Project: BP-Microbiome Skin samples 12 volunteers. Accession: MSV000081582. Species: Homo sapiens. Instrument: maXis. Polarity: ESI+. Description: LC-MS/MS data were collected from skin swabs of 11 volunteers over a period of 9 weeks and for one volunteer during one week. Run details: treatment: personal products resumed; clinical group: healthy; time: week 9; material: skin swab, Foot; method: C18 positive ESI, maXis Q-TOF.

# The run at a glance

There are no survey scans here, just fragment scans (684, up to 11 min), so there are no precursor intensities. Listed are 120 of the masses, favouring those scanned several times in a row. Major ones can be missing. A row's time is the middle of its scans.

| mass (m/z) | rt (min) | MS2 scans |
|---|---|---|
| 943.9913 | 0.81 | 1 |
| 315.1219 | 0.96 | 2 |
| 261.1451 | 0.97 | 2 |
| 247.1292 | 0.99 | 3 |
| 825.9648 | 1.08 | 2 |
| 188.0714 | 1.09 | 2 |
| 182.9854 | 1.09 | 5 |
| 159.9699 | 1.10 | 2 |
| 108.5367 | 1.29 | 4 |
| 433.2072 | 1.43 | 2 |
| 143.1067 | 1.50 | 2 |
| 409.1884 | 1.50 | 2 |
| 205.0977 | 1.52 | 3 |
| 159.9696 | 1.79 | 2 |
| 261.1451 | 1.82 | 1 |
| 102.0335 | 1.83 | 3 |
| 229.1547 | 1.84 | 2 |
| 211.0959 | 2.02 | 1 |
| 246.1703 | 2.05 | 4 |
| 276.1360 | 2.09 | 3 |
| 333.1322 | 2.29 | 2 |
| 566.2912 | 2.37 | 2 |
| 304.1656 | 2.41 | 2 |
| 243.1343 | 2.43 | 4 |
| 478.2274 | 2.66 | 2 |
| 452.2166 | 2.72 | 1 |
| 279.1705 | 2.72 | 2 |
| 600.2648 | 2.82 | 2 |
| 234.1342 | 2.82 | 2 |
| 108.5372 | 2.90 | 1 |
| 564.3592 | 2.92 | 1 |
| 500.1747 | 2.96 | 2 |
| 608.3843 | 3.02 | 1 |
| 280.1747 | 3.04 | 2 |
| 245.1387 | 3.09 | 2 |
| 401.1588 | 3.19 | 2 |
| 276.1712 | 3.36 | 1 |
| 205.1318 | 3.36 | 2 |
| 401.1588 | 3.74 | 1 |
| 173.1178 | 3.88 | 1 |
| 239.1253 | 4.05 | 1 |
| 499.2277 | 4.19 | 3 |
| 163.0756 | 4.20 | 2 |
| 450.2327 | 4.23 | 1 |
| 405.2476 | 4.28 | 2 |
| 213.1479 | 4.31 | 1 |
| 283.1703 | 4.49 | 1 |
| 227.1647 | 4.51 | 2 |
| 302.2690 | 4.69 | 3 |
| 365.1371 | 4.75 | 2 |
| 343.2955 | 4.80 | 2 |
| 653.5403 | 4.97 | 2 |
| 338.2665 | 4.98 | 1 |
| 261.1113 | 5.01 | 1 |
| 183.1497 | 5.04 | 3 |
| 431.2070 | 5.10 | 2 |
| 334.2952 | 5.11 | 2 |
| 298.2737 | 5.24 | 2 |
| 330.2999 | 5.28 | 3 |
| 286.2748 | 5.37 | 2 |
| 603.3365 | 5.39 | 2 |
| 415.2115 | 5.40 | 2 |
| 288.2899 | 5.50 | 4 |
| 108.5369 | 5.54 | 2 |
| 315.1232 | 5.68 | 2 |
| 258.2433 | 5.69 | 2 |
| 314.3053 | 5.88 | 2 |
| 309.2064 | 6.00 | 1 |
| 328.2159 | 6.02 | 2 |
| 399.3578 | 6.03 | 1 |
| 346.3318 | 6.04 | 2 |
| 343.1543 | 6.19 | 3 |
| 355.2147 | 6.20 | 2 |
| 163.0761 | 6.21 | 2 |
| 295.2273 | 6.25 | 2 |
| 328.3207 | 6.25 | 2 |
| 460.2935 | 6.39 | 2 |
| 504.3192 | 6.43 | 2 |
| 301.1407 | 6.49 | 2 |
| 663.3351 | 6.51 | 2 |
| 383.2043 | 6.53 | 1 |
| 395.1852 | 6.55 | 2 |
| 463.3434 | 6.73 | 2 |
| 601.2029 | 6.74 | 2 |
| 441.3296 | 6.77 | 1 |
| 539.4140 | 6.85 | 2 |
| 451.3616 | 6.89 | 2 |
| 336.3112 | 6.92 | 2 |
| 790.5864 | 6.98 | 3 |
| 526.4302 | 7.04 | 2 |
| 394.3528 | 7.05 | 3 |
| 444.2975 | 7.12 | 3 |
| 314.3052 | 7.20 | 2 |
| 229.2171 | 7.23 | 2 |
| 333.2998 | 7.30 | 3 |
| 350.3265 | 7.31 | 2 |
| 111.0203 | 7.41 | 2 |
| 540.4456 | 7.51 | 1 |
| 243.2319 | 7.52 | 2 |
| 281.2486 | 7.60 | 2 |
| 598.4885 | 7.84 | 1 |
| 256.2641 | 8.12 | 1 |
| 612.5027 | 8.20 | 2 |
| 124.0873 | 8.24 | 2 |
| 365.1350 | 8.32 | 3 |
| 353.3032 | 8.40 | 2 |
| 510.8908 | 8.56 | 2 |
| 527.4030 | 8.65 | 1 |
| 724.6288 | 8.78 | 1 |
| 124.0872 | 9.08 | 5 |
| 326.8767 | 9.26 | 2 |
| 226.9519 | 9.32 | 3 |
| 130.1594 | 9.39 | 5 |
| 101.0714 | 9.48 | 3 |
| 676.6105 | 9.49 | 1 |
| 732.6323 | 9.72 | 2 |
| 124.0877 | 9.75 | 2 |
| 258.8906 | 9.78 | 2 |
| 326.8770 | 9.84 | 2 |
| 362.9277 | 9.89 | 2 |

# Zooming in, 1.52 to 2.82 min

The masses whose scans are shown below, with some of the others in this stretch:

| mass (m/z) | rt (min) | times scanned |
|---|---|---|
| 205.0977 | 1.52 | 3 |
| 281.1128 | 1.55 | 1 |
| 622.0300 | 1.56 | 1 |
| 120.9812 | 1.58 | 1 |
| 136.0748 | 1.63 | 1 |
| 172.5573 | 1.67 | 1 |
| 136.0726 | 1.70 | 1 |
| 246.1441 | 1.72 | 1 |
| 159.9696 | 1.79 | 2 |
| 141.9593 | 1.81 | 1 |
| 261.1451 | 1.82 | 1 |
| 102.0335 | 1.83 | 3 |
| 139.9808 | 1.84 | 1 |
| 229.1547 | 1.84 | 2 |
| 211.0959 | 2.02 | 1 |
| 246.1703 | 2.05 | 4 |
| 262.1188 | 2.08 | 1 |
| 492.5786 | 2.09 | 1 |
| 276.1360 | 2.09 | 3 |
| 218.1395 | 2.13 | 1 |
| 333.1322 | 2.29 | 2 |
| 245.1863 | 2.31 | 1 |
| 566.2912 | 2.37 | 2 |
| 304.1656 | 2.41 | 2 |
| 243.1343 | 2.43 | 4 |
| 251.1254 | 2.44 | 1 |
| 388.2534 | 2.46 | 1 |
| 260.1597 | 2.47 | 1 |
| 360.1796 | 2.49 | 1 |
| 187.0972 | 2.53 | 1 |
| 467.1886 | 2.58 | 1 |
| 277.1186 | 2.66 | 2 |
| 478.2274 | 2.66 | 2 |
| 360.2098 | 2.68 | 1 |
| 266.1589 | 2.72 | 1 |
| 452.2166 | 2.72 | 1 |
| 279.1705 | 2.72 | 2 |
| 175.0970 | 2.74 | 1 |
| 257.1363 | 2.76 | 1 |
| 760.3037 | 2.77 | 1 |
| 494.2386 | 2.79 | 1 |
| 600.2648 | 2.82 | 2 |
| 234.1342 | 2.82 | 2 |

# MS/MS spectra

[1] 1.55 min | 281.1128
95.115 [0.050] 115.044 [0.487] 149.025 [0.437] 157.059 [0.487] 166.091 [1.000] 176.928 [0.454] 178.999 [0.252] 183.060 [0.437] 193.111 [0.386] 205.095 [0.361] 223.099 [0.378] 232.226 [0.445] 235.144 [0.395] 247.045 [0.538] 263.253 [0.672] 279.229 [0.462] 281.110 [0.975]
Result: Ion formula C13H17N2O5+; adduct and structure open. A better scan would help confirm this. Some main peaks are unassigned, so the spectrum may be mixed.

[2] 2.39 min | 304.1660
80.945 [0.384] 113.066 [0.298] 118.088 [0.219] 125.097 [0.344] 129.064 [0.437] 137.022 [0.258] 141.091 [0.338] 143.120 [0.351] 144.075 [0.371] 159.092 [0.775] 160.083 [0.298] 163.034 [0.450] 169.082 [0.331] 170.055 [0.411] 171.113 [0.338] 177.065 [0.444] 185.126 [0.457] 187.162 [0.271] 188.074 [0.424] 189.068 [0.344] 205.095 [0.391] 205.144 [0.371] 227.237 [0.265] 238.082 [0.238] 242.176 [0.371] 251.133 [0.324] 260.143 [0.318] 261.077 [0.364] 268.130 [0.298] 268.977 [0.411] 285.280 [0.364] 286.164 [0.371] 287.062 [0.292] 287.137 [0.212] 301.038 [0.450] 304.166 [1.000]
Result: Tentative composition C16H22N3O3+. A better scan would help confirm this. Some main peaks are unassigned, so the spectrum may be mixed.

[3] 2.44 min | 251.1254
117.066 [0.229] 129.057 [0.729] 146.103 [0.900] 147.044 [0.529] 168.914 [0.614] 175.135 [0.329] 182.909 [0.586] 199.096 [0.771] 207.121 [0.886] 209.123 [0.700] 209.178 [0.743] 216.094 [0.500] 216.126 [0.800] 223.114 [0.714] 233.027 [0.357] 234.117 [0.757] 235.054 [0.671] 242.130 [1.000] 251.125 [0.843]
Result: Tentative composition C12H20NaO4+. A better scan would help confirm this. Some main peaks are unassigned, so the spectrum may be mixed.

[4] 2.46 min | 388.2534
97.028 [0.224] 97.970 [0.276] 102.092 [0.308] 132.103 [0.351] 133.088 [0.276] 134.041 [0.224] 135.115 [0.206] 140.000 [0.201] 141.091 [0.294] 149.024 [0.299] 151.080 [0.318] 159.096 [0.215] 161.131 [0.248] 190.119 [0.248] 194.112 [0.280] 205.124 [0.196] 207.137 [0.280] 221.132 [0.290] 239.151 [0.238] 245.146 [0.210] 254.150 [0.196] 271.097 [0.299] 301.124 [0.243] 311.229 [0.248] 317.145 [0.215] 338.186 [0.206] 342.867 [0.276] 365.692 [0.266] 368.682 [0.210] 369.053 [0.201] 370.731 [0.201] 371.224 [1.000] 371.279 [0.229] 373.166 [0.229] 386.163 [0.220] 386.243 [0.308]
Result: Tentative composition C16H38NO9+. A better scan would help confirm this.

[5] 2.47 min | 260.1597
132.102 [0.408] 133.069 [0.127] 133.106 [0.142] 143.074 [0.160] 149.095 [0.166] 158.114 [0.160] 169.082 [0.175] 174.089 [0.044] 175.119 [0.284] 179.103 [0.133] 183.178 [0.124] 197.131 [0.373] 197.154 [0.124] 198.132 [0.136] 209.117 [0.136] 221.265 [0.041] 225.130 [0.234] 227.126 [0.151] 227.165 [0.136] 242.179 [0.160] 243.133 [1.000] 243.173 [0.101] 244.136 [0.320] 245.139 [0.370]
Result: Tentative composition C11H22N3O4+.

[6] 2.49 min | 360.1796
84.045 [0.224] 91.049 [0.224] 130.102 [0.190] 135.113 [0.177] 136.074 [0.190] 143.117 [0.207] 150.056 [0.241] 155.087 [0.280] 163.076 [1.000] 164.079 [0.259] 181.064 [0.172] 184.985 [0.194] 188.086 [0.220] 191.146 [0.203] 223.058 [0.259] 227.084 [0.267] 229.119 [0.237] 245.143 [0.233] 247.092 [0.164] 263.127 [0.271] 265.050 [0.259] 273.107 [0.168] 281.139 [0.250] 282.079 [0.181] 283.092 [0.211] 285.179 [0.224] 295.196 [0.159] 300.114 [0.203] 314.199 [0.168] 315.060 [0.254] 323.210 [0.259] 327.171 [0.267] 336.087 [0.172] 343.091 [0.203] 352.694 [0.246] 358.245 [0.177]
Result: Tentative composition C20H26NO5+. A better scan would help confirm this. Some main peaks are unassigned, so the spectrum may be mixed.

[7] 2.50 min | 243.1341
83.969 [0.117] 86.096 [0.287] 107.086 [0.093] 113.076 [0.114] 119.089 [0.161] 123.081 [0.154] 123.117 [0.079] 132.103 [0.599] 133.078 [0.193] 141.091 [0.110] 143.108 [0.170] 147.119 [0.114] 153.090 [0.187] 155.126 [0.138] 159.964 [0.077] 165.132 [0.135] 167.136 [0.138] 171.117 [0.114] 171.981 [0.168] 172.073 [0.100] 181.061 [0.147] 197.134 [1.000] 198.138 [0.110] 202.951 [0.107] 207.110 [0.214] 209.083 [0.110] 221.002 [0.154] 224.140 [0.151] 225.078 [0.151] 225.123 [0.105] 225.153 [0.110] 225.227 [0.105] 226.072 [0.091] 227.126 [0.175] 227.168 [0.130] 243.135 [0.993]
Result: Ion formula C11H19N2O4+; adduct and structure open. A better scan would help confirm this. Some main peaks are unassigned, so the spectrum may be mixed.

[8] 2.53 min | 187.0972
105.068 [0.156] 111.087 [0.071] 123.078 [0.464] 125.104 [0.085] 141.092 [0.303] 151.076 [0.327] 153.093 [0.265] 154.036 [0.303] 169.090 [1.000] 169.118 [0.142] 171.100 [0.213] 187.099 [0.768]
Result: Precursor loses 2 H2O to 151.076, CH2O2 to 141.092. By mass alone: 141.092 C8H13O2+. No formula scored well. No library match.

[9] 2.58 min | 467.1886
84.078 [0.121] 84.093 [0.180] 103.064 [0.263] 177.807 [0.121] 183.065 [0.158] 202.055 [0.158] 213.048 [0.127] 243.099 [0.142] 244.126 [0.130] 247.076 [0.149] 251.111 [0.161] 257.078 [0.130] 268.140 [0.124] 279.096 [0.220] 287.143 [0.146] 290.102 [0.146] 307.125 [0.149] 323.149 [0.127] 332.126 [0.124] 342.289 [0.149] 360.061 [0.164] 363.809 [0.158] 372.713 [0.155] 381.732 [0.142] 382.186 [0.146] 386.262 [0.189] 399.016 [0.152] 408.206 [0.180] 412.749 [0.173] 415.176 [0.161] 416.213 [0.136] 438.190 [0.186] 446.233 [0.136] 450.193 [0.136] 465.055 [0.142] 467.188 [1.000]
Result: Ion formula C21H32NaO10+; adduct and structure open. This ion alone may not settle the call.

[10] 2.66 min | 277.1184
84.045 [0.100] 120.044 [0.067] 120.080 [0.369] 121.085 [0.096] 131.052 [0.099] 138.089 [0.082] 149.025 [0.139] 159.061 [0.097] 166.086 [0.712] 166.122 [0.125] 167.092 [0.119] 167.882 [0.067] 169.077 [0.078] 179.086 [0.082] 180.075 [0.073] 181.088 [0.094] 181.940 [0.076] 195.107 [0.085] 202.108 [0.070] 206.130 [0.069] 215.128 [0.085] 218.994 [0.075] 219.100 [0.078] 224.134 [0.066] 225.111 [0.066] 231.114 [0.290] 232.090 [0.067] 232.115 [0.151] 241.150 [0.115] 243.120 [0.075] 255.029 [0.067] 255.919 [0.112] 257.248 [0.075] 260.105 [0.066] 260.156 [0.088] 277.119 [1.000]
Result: Likely formula C14H16N2O4 ([M+H]+, ion C14H17N2O4+). Class: Carboxylic acids and derivatives.
Assigned peaks: 84.045 = C4H6NO+ loss of C10H11NO3; 120.044 = C7H6NO+ loss of C7H11NO3; 120.080 = C8H10N+ loss of C6H7NO4; 166.086 = C9H12NO2+ loss of C5H5NO2; 169.077 = C11H9N2+ loss of C3H8O4; 219.100 = C13H15O3+ loss of CH2N2O; 231.114 = C13H15N2O2+ loss of CH2O2; 277.119 = C14H17N2O4+ (precursor)

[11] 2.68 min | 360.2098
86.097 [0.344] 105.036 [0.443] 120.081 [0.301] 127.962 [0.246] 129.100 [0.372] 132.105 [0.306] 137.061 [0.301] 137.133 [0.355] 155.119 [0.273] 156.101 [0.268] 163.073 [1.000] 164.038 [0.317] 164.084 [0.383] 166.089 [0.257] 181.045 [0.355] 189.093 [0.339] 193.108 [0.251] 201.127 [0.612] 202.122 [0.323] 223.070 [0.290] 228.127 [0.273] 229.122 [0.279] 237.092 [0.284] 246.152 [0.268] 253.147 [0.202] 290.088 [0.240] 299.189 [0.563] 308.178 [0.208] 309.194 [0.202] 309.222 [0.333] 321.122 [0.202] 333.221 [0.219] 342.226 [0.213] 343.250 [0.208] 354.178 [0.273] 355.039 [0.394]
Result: Tentative composition C16H30N3O6+. The call may need more than this one scan.

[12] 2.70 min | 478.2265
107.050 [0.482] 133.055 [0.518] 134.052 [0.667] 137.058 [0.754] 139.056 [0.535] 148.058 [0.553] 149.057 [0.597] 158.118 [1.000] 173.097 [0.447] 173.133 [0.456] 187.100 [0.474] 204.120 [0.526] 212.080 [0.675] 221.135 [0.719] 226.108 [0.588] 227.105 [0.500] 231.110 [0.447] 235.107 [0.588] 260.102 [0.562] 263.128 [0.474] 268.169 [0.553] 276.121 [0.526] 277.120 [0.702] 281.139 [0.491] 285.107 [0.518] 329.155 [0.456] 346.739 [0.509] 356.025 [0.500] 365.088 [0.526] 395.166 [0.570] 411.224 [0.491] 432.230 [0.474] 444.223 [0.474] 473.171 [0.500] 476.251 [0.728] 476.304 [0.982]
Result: Tentative composition C21H36NO11+. A better scan would help confirm this. Some main peaks are unassigned, so the spectrum may be mixed.

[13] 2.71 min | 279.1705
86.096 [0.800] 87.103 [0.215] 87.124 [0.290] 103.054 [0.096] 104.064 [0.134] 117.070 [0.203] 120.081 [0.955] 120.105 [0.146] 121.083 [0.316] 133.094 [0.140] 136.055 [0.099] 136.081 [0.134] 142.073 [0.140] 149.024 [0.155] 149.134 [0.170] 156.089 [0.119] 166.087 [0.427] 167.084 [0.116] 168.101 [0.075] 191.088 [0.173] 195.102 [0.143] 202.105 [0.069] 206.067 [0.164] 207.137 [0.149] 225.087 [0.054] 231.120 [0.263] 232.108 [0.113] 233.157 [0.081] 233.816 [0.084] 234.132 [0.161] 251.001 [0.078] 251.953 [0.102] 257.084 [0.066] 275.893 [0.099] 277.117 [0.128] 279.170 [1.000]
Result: Likely formula C15H22N2O3 ([M+H]+, ion C15H23N2O3+). Class: Carboxylic acids and derivatives.
Assigned peaks: 86.096 = C5H12N+ loss of C10H11NO3; 103.054 = C8H7+ loss of C7H16N2O3; 117.070 = C9H9+ loss of C6H14N2O3; 120.081 = C8H10N+ loss of C7H13NO3; 149.024 = C8H5O3+ loss of C7H18N2; 166.087 = C9H12NO2+ loss of C6H11NO; 167.084 = C13H11+; 168.101 = C9H14NO2+ loss of C6H9NO; 195.102 = C11H15O3+ loss of C4H8N2; 207.137 = C13H19O2+ loss of C2H4N2O; 279.170 = C15H23N2O3+ (precursor)
Candidates for C15H22N2O3 [M+H]+, with the chance of each: H-Leu-Phe-OH, CC(C)CC(N)C(=O)NC(Cc1ccccc1)C(=O)O (0.18); H-Ile-Phe, CCC(C)C(N)C(=O)NC(Cc1ccccc1)C(=O)O (0.06); not listed (0.76)

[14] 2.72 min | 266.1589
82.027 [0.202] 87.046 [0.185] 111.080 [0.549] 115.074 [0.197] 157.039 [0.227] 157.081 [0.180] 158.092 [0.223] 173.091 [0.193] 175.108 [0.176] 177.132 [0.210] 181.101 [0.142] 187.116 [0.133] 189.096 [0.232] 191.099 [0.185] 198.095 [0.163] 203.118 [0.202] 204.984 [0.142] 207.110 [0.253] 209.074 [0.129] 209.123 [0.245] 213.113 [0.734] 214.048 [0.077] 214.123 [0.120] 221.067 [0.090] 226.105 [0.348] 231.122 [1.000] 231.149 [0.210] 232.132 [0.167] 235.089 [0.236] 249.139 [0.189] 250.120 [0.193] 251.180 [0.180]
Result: Tentative composition C11H24NO6+. A better scan would help confirm this.

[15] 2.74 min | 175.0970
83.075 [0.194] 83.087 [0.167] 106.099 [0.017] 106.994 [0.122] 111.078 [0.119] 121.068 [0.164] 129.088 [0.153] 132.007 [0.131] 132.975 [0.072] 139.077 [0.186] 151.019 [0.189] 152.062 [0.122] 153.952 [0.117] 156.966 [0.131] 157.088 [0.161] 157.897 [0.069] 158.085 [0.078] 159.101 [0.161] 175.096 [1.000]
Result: Likely formula C8H14O4 ([M+H]+, ion C8H15O4+).

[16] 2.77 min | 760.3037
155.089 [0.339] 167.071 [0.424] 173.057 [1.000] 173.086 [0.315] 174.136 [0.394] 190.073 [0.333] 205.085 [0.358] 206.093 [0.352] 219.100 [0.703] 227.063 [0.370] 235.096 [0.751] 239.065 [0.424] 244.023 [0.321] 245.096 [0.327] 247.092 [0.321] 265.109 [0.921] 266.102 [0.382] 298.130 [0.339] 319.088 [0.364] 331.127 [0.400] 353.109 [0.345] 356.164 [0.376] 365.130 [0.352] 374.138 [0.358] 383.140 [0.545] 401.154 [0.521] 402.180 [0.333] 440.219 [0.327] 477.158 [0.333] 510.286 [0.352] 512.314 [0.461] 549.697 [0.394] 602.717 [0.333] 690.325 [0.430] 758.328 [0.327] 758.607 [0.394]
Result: Tentative composition C34H50NO18+. Class: Lignan glycosides.
Assigned peaks: 167.071 = C9H11O3+; 205.085 = C12H13O3+; 219.100 = C13H15O3+; 235.096 = C13H15O4+; 245.096 = C18H13O+; 266.102 = C13H16NO5+; 298.130 = C14H20NO6+; 319.088 = C9H19O12+; 353.109 = C13H21O11+; 356.164 = C24H22NO2+; 374.138 = C23H20NO4+; 383.140 = C29H19O+; 401.154 = C29H21O2+; 477.158 = C20H29O13+

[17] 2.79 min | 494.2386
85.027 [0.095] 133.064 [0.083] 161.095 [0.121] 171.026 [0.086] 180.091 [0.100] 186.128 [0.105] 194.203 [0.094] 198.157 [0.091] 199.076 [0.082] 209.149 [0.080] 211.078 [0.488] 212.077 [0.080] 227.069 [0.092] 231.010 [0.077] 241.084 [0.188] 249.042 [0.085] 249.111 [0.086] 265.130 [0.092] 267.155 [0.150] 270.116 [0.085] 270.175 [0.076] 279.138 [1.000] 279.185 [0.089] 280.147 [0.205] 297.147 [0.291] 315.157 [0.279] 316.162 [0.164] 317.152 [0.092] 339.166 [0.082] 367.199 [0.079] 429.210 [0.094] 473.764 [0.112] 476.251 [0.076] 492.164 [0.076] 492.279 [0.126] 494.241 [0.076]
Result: Tentative composition C25H36NO9+. Some main peaks are unassigned, so the spectrum may be mixed.

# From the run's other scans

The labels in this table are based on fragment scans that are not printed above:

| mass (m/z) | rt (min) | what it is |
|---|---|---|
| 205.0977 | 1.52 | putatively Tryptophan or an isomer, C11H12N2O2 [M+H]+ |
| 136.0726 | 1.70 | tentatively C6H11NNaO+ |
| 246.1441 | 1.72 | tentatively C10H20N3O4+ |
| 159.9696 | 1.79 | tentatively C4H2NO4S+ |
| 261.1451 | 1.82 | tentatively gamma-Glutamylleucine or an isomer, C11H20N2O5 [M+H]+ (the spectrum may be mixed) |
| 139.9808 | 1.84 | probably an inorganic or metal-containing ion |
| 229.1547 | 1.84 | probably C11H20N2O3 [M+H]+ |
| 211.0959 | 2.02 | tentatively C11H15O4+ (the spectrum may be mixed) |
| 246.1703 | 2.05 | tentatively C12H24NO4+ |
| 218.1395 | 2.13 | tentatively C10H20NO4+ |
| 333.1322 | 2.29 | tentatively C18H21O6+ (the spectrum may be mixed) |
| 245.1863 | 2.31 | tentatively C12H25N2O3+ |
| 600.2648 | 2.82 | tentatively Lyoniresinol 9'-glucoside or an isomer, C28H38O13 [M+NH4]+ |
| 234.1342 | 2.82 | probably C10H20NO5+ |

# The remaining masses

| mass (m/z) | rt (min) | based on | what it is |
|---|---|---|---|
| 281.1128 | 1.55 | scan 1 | probably C13H17N2O5+ (the spectrum may be mixed) |
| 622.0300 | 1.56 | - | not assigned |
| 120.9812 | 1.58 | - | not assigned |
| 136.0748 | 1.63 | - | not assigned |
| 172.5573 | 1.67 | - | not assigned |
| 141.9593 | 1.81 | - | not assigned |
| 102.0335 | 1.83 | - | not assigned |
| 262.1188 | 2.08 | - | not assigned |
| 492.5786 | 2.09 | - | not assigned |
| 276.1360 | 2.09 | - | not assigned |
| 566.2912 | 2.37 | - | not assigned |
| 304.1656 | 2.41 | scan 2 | tentatively C16H22N3O3+ (the spectrum may be mixed) |
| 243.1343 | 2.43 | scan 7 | probably C11H19N2O4+ (the spectrum may be mixed) |
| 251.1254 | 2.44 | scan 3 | tentatively C12H20NaO4+ (the spectrum may be mixed) |
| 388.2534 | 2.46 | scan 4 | tentatively C16H38NO9+ |
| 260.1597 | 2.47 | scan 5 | tentatively C11H22N3O4+ |
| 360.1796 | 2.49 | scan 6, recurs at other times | tentatively C20H26NO5+ (the spectrum may be mixed) (perhaps background, or a peak's tail) |
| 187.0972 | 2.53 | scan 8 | not assigned |
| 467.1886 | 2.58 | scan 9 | probably C21H32NaO10+ |
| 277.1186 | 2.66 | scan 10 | probably C14H16N2O4 [M+H]+ |
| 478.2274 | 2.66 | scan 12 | tentatively C21H36NO11+ (the spectrum may be mixed) |
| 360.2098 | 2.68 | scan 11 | tentatively C16H30N3O6+ |
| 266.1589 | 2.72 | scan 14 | tentatively C11H24NO6+ |
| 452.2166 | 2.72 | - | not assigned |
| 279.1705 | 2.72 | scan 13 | probably C15H22N2O3 [M+H]+ |
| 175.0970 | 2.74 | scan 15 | probably C8H14O4 [M+H]+ |
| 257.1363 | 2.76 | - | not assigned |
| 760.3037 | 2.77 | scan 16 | tentatively C34H50NO18+ |
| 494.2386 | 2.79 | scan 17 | tentatively C25H36NO9+ (the spectrum may be mixed) |